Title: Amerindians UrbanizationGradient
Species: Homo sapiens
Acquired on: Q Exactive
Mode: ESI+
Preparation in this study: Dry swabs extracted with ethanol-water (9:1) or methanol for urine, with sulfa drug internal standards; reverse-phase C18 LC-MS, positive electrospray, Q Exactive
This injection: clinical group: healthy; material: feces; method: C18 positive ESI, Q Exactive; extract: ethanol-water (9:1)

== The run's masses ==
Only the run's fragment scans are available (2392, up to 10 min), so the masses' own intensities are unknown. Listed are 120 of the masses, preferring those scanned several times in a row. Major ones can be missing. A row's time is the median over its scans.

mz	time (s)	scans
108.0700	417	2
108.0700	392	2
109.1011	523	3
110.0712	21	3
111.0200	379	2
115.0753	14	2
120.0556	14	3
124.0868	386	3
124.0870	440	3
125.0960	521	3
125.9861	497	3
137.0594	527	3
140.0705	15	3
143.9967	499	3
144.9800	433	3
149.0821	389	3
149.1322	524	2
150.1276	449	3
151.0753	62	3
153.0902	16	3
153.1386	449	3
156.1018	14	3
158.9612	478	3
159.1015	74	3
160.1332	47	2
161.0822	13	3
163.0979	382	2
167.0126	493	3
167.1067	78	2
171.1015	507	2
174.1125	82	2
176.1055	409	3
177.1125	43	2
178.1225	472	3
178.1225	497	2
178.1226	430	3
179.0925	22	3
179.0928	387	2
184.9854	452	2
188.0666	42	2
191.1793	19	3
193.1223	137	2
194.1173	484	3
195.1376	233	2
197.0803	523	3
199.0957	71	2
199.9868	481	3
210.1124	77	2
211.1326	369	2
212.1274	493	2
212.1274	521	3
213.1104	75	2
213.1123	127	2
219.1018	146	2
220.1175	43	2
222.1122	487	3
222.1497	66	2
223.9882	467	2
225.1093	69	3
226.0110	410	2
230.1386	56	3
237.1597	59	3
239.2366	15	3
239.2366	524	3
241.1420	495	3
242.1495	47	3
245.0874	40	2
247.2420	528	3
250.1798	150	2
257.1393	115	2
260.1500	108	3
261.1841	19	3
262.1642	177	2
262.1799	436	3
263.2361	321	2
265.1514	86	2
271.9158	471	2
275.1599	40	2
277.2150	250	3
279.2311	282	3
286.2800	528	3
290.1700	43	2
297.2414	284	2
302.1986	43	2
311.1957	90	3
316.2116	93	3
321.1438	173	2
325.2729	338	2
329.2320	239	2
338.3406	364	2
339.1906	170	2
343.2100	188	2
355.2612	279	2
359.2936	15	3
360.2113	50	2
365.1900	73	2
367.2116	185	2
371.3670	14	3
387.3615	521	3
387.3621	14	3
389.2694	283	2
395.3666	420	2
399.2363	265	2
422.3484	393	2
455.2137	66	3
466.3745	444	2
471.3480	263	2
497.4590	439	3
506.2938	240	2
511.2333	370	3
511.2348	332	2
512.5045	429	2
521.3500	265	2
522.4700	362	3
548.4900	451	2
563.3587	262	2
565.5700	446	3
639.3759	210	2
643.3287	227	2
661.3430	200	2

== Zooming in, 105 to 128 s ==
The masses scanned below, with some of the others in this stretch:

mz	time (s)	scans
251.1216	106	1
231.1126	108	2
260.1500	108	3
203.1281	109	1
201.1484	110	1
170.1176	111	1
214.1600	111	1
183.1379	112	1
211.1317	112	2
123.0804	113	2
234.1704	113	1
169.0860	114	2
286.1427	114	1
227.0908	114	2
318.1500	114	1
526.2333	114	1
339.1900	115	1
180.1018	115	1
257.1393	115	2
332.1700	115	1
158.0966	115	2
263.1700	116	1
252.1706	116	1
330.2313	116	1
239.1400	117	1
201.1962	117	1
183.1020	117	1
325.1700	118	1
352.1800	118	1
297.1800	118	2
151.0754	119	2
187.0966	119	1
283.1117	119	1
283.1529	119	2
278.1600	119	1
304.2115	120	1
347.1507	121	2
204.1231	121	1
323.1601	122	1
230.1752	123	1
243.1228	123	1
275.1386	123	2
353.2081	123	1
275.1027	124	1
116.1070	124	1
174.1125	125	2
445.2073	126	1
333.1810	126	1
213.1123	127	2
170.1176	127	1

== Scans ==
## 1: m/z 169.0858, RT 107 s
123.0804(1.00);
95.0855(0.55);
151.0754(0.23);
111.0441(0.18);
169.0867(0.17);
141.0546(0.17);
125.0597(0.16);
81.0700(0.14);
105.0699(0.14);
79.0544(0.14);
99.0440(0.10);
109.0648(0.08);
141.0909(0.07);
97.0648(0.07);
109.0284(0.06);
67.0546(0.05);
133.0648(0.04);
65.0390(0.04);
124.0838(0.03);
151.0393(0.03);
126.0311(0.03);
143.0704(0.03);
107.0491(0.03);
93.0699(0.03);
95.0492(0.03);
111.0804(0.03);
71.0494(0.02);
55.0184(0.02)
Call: The ion is C9H13O3+.
Peak assignments: 67.0546 = C5H7+ loss of C4H6O3 | 79.0544 = C6H7+ loss of C3H6O3 | 81.0700 = C6H9+ loss of C3H4O3 | 95.0855 = C7H11+ loss of C2H2O3 | 97.0648 = C6H9O+ loss of C3H4O2 | 99.0440 = C5H7O2+ loss of C4H6O | 105.0699 = C8H9+ loss of CH2O2 + H2O | 109.0284 = C6H5O2+ loss of C3H8O | 109.0648 = C7H9O+ loss of C2H4O2 | 111.0441 = C6H7O2+ loss of C3H6O | 123.0804 = C8H11O+ loss of CH2O2 | 125.0597 = C7H9O2+ loss of C2H4O | 133.0648 = C9H9O+ loss of 2 H2O | 141.0546 = C7H9O3+ loss of C2H4 | 141.0909 = C8H13O2+ loss of CO | 151.0754 = C9H11O2+ loss of H2O | 169.0867 = precursor

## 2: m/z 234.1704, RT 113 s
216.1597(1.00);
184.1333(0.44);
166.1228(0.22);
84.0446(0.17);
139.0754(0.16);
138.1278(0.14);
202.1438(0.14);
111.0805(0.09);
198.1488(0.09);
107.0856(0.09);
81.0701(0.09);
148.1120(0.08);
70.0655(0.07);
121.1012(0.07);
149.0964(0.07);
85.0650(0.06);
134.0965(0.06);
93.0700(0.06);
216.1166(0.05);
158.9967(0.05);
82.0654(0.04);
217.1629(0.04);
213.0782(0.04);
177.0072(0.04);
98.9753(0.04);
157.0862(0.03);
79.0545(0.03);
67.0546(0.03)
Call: C11H24NO4+; most likely C11H23NO4 as [M+H]+. No structure assigned.
Peak assignments: 70.0655 = C4H8N+ loss of C7H16O4 | 81.0701 = C6H9+ | 82.0654 = C5H8N+ | 84.0446 = C4H6NO+ | 85.0650 = C5H9O+ loss of C6H15NO3 | 93.0700 = C7H9+ | 107.0856 = C8H11+ | 111.0805 = C7H11O+ | 134.0965 = C9H12N+ | 138.1278 = C9H16N+ | 139.0754 = C8H11O2+ | 148.1120 = C10H14N+ | 149.0964 = C10H13O+ | 166.1228 = C10H16NO+ | 184.1333 = C10H18NO2+ | 198.1488 = C11H20NO2+ loss of 2 H2O | 202.1438 = C10H20NO3+ loss of CH4O | 216.1597 = C11H22NO3+ loss of H2O

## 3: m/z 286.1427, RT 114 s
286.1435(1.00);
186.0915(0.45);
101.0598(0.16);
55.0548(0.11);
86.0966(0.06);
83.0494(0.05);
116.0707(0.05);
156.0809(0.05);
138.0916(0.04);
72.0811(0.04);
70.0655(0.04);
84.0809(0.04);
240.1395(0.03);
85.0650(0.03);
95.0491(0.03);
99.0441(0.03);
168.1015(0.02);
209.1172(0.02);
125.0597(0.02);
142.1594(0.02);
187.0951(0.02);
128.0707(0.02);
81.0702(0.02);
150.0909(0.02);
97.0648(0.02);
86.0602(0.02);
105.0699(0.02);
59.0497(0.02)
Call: The ion is C17H20NO3+.
Peak assignments: 55.0548 = C4H7+ | 70.0655 = C4H8N+ | 72.0811 = C4H10N+ | 81.0702 = C6H9+ | 83.0494 = C5H7O+ | 84.0809 = C5H10N+ | 85.0650 = C5H9O+ | 86.0966 = C5H12N+ | 95.0491 = C6H7O+ loss of C11H13NO2 | 99.0441 = C5H7O2+ loss of C12H13NO | 101.0598 = C5H9O2+ loss of C12H11NO | 116.0707 = C5H10NO2+ loss of C12H10O | 125.0597 = C7H9O2+ loss of C10H11NO | 128.0707 = C6H10NO2+ loss of C11H10O | 138.0916 = C8H12NO+ loss of C9H8O2 | 150.0909 = C9H12NO+ loss of C8H8O2 | 156.0809 = C11H10N+ loss of C6H10O3 | 168.1015 = C9H14NO2+ loss of C8H6O | 186.0915 = C12H12NO+ loss of C5H8O2 | 209.1172 = C12H17O3+ loss of C5H3N | 240.1395 = C16H18NO+ loss of CH2O2 | 286.1435 = precursor

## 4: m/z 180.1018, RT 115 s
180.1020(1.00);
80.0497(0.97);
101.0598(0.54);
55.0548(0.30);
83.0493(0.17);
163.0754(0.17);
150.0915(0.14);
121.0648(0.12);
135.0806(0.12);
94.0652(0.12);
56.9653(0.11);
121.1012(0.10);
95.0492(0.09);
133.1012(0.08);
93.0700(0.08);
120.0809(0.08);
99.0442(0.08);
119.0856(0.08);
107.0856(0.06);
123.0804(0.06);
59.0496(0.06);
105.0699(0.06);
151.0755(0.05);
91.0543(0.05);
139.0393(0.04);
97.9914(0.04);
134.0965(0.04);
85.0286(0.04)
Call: The ion is C10H14NO2+.
Peak assignments: 55.0548 = C4H7+ loss of C6H7NO2 | 59.0496 = C3H7O+ loss of C7H7NO | 80.0497 = C5H6N+ loss of C5H8O2 | 83.0493 = C5H7O+ loss of C5H7NO | 91.0543 = C7H7+ loss of C3H7NO2 | 93.0700 = C7H9+ loss of C3H5NO2 | 94.0652 = C6H8N+ loss of C4H6O2 | 95.0492 = C6H7O+ loss of C4H7NO | 99.0442 = C5H7O2+ loss of C5H7N | 101.0598 = C5H9O2+ loss of C5H5N | 105.0699 = C8H9+ loss of C2H5NO2 | 107.0856 = C8H11+ loss of C2H3NO2 | 119.0856 = C9H11+ loss of CH3NO2 | 120.0809 = C8H10N+ loss of C2H4O2 | 121.0648 = C8H9O+ loss of C2H5NO | 123.0804 = C8H11O+ loss of C2H3NO | 135.0806 = C9H11O+ loss of CH3NO | 150.0915 = C9H12NO+ loss of CH2O | 151.0755 = C9H11O2+ loss of CH3N | 163.0754 = C10H11O2+ loss of NH3 | 180.1020 = precursor

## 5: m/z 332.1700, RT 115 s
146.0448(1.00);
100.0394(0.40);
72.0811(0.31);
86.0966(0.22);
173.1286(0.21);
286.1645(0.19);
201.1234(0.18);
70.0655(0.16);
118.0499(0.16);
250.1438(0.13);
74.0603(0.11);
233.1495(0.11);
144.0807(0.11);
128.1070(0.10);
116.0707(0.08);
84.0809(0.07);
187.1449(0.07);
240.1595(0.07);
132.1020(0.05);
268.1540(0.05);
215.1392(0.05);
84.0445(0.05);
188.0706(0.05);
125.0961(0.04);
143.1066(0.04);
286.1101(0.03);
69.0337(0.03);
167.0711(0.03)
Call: C15H26NO7+; most likely C15H25NO7 as [M+H]+. No structure assigned.
Peak assignments: 70.0655 = C4H8N+ | 72.0811 = C4H10N+ | 74.0603 = C3H8NO+ | 84.0445 = C4H6NO+ | 84.0809 = C5H10N+ | 86.0966 = C5H12N+ | 100.0394 = C4H6NO2+ | 116.0707 = C5H10NO2+ | 118.0499 = C4H8NO3+ | 128.1070 = C7H14NO+ | 132.1020 = C6H14NO2+ | 143.1066 = C8H15O2+ loss of C7H11NO5 | 144.0807 = C10H10N+ | 146.0448 = C5H8NO4+ loss of C10H18O3 | 240.1595 = C13H22NO3+ loss of C2H4O4 | 250.1438 = C14H20NO3+ | 268.1540 = C14H22NO4+ loss of CH2O2 + H2O | 286.1645 = C14H24NO5+ loss of CH2O2

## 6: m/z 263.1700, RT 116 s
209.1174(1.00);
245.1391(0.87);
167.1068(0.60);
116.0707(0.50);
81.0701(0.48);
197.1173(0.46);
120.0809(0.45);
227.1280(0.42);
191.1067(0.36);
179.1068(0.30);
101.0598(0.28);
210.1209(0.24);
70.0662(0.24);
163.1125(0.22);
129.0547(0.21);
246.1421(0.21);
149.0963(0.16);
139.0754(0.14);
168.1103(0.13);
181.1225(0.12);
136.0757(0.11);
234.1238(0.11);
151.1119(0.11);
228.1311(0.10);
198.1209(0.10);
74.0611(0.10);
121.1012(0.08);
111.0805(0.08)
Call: By mass alone: 116.0707 C5H10NO2+. No confident formula. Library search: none.

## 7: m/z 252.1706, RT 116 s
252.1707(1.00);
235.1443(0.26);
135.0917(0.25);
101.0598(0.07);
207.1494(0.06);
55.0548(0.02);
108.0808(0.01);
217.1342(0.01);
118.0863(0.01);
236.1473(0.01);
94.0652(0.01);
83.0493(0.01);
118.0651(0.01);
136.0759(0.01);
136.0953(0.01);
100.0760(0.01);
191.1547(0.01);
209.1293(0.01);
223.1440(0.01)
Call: Best ion formula, uncertain: C13H22N3O2+.
Peak assignments: 55.0548 = C4H7+ loss of C9H15N3O2 | 83.0493 = C5H7O+ loss of C8H15N3O | 94.0652 = C6H8N+ loss of C7H14N2O2 | 101.0598 = C5H9O2+ loss of C8H13N3 | 108.0808 = C7H10N+ loss of C6H12N2O2 | 118.0651 = C8H8N+ loss of C5H14N2O2 | 118.0863 = C5H12NO2+ loss of C8H10N2 | 135.0917 = C8H11N2+ loss of C5H11NO2 | 207.1494 = C12H19N2O+ loss of CH3NO | 217.1342 = C13H17N2O+ loss of H2O + NH3 | 235.1443 = C13H19N2O2+ loss of NH3 | 252.1707 = precursor

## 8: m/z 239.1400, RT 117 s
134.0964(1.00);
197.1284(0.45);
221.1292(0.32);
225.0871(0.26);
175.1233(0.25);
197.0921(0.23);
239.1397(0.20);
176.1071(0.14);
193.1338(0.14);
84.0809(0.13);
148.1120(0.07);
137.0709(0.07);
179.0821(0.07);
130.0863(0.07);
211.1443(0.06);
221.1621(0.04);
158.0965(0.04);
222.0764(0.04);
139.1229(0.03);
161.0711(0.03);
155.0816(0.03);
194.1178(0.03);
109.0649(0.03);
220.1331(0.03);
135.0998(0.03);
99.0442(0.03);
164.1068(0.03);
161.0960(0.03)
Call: C12H19N2O3+; most likely C12H18N2O3 as [M+H]+. No structure assigned.
Peak assignments: 84.0809 = C5H10N+ loss of C7H9NO3 | 130.0863 = C6H12NO2+ loss of C6H7NO | 134.0964 = C9H12N+ loss of C3H7NO3 | 137.0709 = C7H9N2O+ loss of C5H10O2 | 148.1120 = C10H14N+ loss of C2H5NO3 | 158.0965 = C11H12N+ | 175.1233 = C11H15N2+ loss of CH2O2 + H2O | 176.1071 = C11H14NO+ loss of CH5NO2 | 179.0821 = C9H11N2O2+ loss of C3H8O | 193.1338 = C11H17N2O+ loss of CH2O2 | 197.0921 = C9H13N2O3+ loss of C3H6 | 197.1284 = C10H17N2O2+ loss of C2H2O | 211.1443 = C11H19N2O2+ loss of CO | 221.1292 = C12H17N2O2+ loss of H2O | 239.1397 = precursor
Chance of each structure for C12H18N2O3 [M+H]+: CC(=O)NC(CCCCn1cccc1)C(=O)O (in silico) (13%) | CC(=O)c1cccn1CCCCC(N)C(=O)O (in silico) (6%) | something else (81%)

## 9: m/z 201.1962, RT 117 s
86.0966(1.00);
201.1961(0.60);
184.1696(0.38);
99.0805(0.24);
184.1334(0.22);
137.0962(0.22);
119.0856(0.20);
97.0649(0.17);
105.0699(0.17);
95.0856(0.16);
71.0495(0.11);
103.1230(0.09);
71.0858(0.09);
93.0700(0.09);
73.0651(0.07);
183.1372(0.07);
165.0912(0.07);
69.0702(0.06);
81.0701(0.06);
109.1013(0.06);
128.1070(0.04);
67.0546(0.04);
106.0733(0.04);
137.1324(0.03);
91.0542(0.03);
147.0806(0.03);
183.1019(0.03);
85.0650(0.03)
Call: Best ion formula, uncertain: C11H25N2O+. This ion alone may not settle the call.
Peak assignments: 67.0546 = C5H7+ | 69.0702 = C5H9+ loss of C6H16N2O | 71.0495 = C4H7O+ loss of C7H18N2 | 71.0858 = C5H11+ loss of C6H14N2O | 73.0651 = C4H9O+ loss of C7H16N2 | 81.0701 = C6H9+ | 86.0966 = C5H12N+ loss of C6H13NO | 93.0700 = C7H9+ | 95.0856 = C7H11+ | 97.0649 = C6H9O+ | 99.0805 = C6H11O+ loss of C5H14N2 | 103.1230 = C5H15N2+ loss of C6H10O | 105.0699 = C8H9+ | 109.1013 = C8H13+ | 128.1070 = C7H14NO+ loss of C4H11N | 184.1696 = C11H22NO+ loss of NH3 | 201.1961 = precursor

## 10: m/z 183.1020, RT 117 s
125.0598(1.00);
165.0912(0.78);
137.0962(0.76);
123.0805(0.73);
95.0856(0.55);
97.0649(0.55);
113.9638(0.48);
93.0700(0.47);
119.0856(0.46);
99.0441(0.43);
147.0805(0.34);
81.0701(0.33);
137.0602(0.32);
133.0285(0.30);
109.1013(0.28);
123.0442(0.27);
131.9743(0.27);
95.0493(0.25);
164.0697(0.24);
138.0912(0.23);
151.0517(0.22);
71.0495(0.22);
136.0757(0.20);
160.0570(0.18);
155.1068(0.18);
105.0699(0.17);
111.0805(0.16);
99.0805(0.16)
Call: The ion is C10H15O3+.
Peak assignments: 71.0495 = C4H7O+ loss of C6H8O2 | 81.0701 = C6H9+ loss of C4H6O3 | 93.0700 = C7H9+ loss of C3H6O3 | 95.0493 = C6H7O+ loss of C4H8O2 | 95.0856 = C7H11+ loss of C3H4O3 | 97.0649 = C6H9O+ loss of C4H6O2 | 99.0441 = C5H7O2+ loss of C5H8O | 99.0805 = C6H11O+ loss of C4H4O2 | 105.0699 = C8H9+ loss of C2H6O3 | 109.1013 = C8H13+ loss of C2H2O3 | 111.0805 = C7H11O+ loss of C3H4O2 | 119.0856 = C9H11+ loss of CH2O2 + H2O | 123.0442 = C7H7O2+ loss of C3H8O | 123.0805 = C8H11O+ loss of C2H4O2 | 125.0598 = C7H9O2+ loss of C3H6O | 137.0602 = C8H9O2+ loss of C2H6O | 137.0962 = C9H13O+ loss of CH2O2 | 147.0805 = C10H11O+ loss of 2 H2O | 155.1068 = C9H15O2+ loss of CO | 165.0912 = C10H13O2+ loss of H2O

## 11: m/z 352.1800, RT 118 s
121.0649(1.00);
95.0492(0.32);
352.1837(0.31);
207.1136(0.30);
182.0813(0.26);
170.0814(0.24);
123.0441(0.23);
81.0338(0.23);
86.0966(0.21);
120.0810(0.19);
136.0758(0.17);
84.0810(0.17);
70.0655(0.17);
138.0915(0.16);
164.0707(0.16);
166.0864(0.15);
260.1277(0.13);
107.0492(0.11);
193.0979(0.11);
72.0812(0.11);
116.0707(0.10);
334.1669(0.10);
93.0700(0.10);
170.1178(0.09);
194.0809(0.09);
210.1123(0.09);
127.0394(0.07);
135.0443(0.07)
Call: Best ion formula, uncertain: C15H30NO6S+. A better scan would help confirm this.
Peak assignments: 70.0655 = C4H8N+ | 72.0812 = C4H10N+ | 81.0338 = C5H5O+ | 84.0810 = C5H10N+ | 86.0966 = C5H12N+ | 93.0700 = C7H9+ | 95.0492 = C6H7O+ | 107.0492 = C7H7O+ | 116.0707 = C5H10NO2+ | 120.0810 = C8H10N+ | 121.0649 = C8H9O+ | 123.0441 = C7H7O2+ | 127.0394 = C6H7O3+ | 135.0443 = C8H7O2+ | 136.0758 = C8H10NO+ | 138.0915 = C8H12NO+ | 164.0707 = C9H10NO2+ | 166.0864 = C9H12NO2+ | 170.0814 = C8H12NO3+ | 170.1178 = C9H16NO2+ loss of C6H14O4S | 182.0813 = C9H12NO3+ | 334.1669 = C15H28NO5S+ loss of H2O

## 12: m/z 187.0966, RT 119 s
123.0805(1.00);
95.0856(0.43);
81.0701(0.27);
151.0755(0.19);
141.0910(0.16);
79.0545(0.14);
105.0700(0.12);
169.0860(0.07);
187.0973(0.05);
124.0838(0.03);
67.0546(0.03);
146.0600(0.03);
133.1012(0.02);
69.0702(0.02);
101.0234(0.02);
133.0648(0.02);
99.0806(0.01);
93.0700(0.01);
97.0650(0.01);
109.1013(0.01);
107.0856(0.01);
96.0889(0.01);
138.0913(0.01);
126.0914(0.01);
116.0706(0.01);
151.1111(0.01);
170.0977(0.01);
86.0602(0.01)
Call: The ion is C9H15O4+.
Peak assignments: 79.0545 = C6H7+ loss of C3H8O4 | 81.0701 = C6H9+ loss of C3H6O4 | 95.0856 = C7H11+ loss of C2H4O4 | 105.0700 = C8H9+ | 123.0805 = C8H11O+ loss of CH2O2 + H2O | 141.0910 = C8H13O2+ loss of CH2O2 | 151.0755 = C9H11O2+ loss of 2 H2O | 169.0860 = C9H13O3+ loss of H2O | 187.0973 = precursor

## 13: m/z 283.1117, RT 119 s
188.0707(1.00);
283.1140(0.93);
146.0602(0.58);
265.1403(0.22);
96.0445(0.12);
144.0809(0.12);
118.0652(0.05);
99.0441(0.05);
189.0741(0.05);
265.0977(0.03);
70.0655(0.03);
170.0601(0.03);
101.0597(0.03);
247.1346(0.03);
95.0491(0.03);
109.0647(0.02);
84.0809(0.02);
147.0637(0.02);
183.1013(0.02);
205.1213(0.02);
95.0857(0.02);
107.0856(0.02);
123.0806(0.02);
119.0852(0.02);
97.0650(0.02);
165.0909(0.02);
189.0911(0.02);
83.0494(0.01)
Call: By mass alone: 144.0809 C10H10N+, 118.0652 C8H8N+. Tentative formulas, best first: C13H19N2O3S+ 0.28. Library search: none.

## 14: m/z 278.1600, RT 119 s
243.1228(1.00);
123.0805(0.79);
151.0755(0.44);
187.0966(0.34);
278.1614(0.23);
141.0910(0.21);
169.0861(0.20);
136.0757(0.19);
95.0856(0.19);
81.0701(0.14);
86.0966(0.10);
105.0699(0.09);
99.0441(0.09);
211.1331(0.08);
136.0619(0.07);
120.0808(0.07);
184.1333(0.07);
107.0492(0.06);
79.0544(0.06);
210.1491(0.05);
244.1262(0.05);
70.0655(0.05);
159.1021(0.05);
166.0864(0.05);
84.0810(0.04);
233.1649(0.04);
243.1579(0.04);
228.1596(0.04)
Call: Best ion formula, uncertain: C12H24NO6+. This ion alone may not settle the call.
Peak assignments: 70.0655 = C4H8N+ | 79.0544 = C6H7+ | 81.0701 = C6H9+ loss of C6H15NO6 | 84.0810 = C5H10N+ loss of C7H14O6 | 86.0966 = C5H12N+ loss of C7H12O6 | 95.0856 = C7H11+ loss of C5H13NO6 | 99.0441 = C5H7O2+ loss of C7H17NO4 | 105.0699 = C8H9+ | 107.0492 = C7H7O+ | 120.0808 = C8H10N+ | 123.0805 = C8H11O+ | 136.0757 = C8H10NO+ | 141.0910 = C8H13O2+ loss of C4H11NO4 | 151.0755 = C9H11O2+ | 159.1021 = C8H15O3+ loss of C4H9NO3 | 166.0864 = C9H12NO2+ | 169.0861 = C9H13O3+ | 184.1333 = C10H18NO2+ loss of C2H6O4 | 187.0966 = C9H15O4+ loss of C3H9NO2 | 243.1228 = C12H19O5+ loss of H2O + NH3 | 278.1614 = precursor

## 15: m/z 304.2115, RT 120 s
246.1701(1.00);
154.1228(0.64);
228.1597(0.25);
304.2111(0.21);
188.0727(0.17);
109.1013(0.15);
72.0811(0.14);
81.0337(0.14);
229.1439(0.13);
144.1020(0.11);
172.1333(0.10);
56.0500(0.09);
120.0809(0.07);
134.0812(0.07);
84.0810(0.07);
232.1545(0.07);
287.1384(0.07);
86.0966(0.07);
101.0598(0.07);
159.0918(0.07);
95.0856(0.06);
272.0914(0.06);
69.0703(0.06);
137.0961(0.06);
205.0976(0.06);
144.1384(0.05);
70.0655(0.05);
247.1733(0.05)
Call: Tentatively the lipid CAR 8:0;O (C15H29NO5, [M+H]+). A better scan would help confirm this.
Peak assignments: 56.0500 = C3H6N+ | 69.0703 = C5H9+ | 70.0655 = C4H8N+ | 72.0811 = C4H10N+ | 81.0337 = C5H5O+ | 84.0810 = C5H10N+ | 86.0966 = C5H12N+ | 95.0856 = C7H11+ | 101.0598 = C5H9O2+ | 109.1013 = C8H13+ loss of C7H17NO5 | 120.0809 = C8H10N+ | 134.0812 = C5H12NO3+ loss of C10H18O2 | 137.0961 = C9H13O+ | 144.1020 = C7H14NO2+ loss of C8H16O3 | 144.1384 = C8H18NO+ loss of C7H12O4 | 154.1228 = C9H16NO+ loss of C6H14O4 | 172.1333 = C9H18NO2+ loss of C6H12O3 | 228.1597 = C12H22NO3+ loss of C3H8O2 | 229.1439 = C12H21O4+ loss of C3H9NO | 232.1545 = C11H22NO4+ loss of C4H8O | 246.1701 = C12H24NO4+ loss of C3H6O | 304.2111 = precursor

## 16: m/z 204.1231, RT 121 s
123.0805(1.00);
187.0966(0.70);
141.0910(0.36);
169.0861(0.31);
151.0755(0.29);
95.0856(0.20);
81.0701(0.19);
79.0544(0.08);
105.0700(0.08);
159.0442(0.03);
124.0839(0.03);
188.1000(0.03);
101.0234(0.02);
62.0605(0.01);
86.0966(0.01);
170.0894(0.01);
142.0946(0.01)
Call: The ion is C9H18NO4+.
Peak assignments: 79.0544 = C6H7+ | 81.0701 = C6H9+ loss of C3H9NO4 | 95.0856 = C7H11+ loss of C2H7NO4 | 105.0700 = C8H9+ | 123.0805 = C8H11O+ | 141.0910 = C8H13O2+ loss of CH5NO2 | 151.0755 = C9H11O2+ loss of 2 H2O + NH3 | 169.0861 = C9H13O3+ loss of H2O + NH3 | 187.0966 = C9H15O4+ loss of NH3

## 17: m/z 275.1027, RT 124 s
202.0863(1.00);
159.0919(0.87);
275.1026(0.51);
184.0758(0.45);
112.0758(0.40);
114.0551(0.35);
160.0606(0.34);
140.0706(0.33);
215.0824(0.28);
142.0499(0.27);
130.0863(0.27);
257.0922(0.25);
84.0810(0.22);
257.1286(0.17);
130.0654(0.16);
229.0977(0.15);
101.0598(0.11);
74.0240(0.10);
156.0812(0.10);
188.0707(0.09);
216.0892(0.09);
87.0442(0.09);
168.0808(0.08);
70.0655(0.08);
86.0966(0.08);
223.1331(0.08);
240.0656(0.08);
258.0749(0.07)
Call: Best formula C14H14N2O4 as [M+H]+; not identified further.
Peak assignments: 70.0655 = C4H8N+ | 74.0240 = C2H4NO2+ | 84.0810 = C5H10N+ loss of C9H5NO4 | 87.0442 = C4H7O2+ loss of C10H8N2O2 | 101.0598 = C5H9O2+ loss of C9H6N2O2 | 112.0758 = C6H10NO+ loss of C8H5NO3 | 114.0551 = C5H8NO2+ loss of C9H7NO2 | 130.0654 = C9H8N+ loss of C5H7NO4 | 140.0706 = C7H10NO2+ loss of C7H5NO2 | 142.0499 = C6H8NO3+ loss of C8H7NO | 156.0812 = C11H10N+ loss of C3H5NO4 | 159.0919 = C10H11N2+ loss of C4H4O4 | 160.0606 = C6H10NO4+ loss of C8H5N | 168.0808 = C12H10N+ loss of C2H5NO4 | 184.0758 = C12H10NO+ loss of C2H5NO3 | 188.0707 = C11H10NO2+ loss of C3H5NO2 | 202.0863 = C12H12NO2+ loss of C2H3NO2 | 215.0824 = C12H11N2O2+ loss of C2H4O2 | 229.0977 = C13H13N2O2+ loss of CH2O2 | 240.0656 = C14H10NO3+ loss of H2O + NH3 | 257.0922 = C14H13N2O3+ loss of H2O | 258.0749 = C14H12NO4+ loss of NH3 | 275.1026 = precursor

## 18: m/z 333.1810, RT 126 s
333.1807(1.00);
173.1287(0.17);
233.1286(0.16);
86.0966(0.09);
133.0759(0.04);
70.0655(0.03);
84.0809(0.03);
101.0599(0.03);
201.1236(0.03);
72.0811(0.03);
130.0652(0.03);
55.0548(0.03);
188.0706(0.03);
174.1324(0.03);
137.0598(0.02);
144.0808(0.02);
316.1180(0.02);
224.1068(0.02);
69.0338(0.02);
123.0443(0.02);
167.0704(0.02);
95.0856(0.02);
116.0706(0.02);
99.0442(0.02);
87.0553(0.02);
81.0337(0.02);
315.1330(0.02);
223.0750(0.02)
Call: Best ion formula, uncertain: C18H25N2O4+. This ion alone may not settle the call.
Peak assignments: 55.0548 = C4H7+ | 69.0338 = C4H5O+ | 70.0655 = C4H8N+ | 72.0811 = C4H10N+ | 81.0337 = C5H5O+ | 84.0809 = C5H10N+ | 86.0966 = C5H12N+ | 87.0553 = C3H7N2O+ | 95.0856 = C7H11+ | 99.0442 = C5H7O2+ | 101.0599 = C5H9O2+ | 116.0706 = C5H10NO2+ | 123.0443 = C7H7O2+ | 130.0652 = C9H8N+ | 133.0759 = C8H9N2+ | 137.0598 = C8H9O2+ loss of C10H16N2O2 | 144.0808 = C10H10N+ loss of C8H15NO4 | 167.0704 = C9H11O3+ loss of C9H14N2O | 173.1287 = C8H17N2O2+ loss of C10H8O2 | 188.0706 = C11H10NO2+ loss of C7H15NO2 | 201.1236 = C9H17N2O3+ loss of C9H8O | 223.0750 = C15H11O2+ | 224.1068 = C15H14NO+ | 233.1286 = C13H17N2O2+ loss of C5H8O2 | 333.1807 = precursor

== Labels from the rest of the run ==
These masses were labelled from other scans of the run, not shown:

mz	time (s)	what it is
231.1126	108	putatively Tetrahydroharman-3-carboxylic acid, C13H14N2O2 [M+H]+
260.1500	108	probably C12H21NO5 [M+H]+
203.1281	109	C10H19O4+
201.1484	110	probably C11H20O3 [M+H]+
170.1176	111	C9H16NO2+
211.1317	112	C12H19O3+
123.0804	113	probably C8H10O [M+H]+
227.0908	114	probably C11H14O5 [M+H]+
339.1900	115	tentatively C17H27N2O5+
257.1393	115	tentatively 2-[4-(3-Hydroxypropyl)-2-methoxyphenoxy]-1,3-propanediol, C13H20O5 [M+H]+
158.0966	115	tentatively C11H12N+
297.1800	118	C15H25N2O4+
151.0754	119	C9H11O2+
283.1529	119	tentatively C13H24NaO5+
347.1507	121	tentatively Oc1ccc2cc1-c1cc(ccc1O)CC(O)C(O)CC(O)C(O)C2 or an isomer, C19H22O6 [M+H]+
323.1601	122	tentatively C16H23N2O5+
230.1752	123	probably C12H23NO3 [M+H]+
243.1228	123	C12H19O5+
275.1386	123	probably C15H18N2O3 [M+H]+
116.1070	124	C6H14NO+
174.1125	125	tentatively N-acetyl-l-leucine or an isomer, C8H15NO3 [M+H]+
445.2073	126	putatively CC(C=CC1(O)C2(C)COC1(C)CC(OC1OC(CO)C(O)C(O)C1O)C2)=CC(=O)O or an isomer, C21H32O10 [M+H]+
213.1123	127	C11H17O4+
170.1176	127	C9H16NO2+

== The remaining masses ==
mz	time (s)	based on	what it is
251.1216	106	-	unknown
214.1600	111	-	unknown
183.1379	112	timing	probably [M+H-H2O]+ of the molecule that gives 201.1484 (C11H20O3)
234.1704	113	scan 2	probably C11H23NO4 [M+H]+
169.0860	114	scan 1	C9H13O3+
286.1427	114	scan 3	C17H20NO3+
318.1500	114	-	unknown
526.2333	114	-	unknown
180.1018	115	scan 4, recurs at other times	C10H14NO2+ (perhaps background, or a peak's tail)
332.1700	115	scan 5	probably C15H25NO7 [M+H]+
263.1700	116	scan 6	unknown
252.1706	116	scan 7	tentatively C13H22N3O2+
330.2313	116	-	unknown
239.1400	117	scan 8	probably C12H18N2O3 [M+H]+
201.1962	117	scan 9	tentatively C11H25N2O+
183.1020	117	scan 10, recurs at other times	C10H15O3+ (perhaps background, or a peak's tail)
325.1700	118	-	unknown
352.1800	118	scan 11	tentatively C15H30NO6S+
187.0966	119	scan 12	C9H15O4+
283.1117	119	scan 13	unknown
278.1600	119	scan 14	tentatively C12H24NO6+
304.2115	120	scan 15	tentatively CAR 8:0;O, C15H29NO5 [M+H]+
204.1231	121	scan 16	C9H18NO4+
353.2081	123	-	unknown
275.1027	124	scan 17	probably C14H14N2O4 [M+H]+
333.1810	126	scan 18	tentatively C18H25N2O4+

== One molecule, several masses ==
- At 110 s, 2 masses probably come from one molecule, C11H20O3: 201.1484 [M+H]+ and 183.1379 [M+H-H2O]+.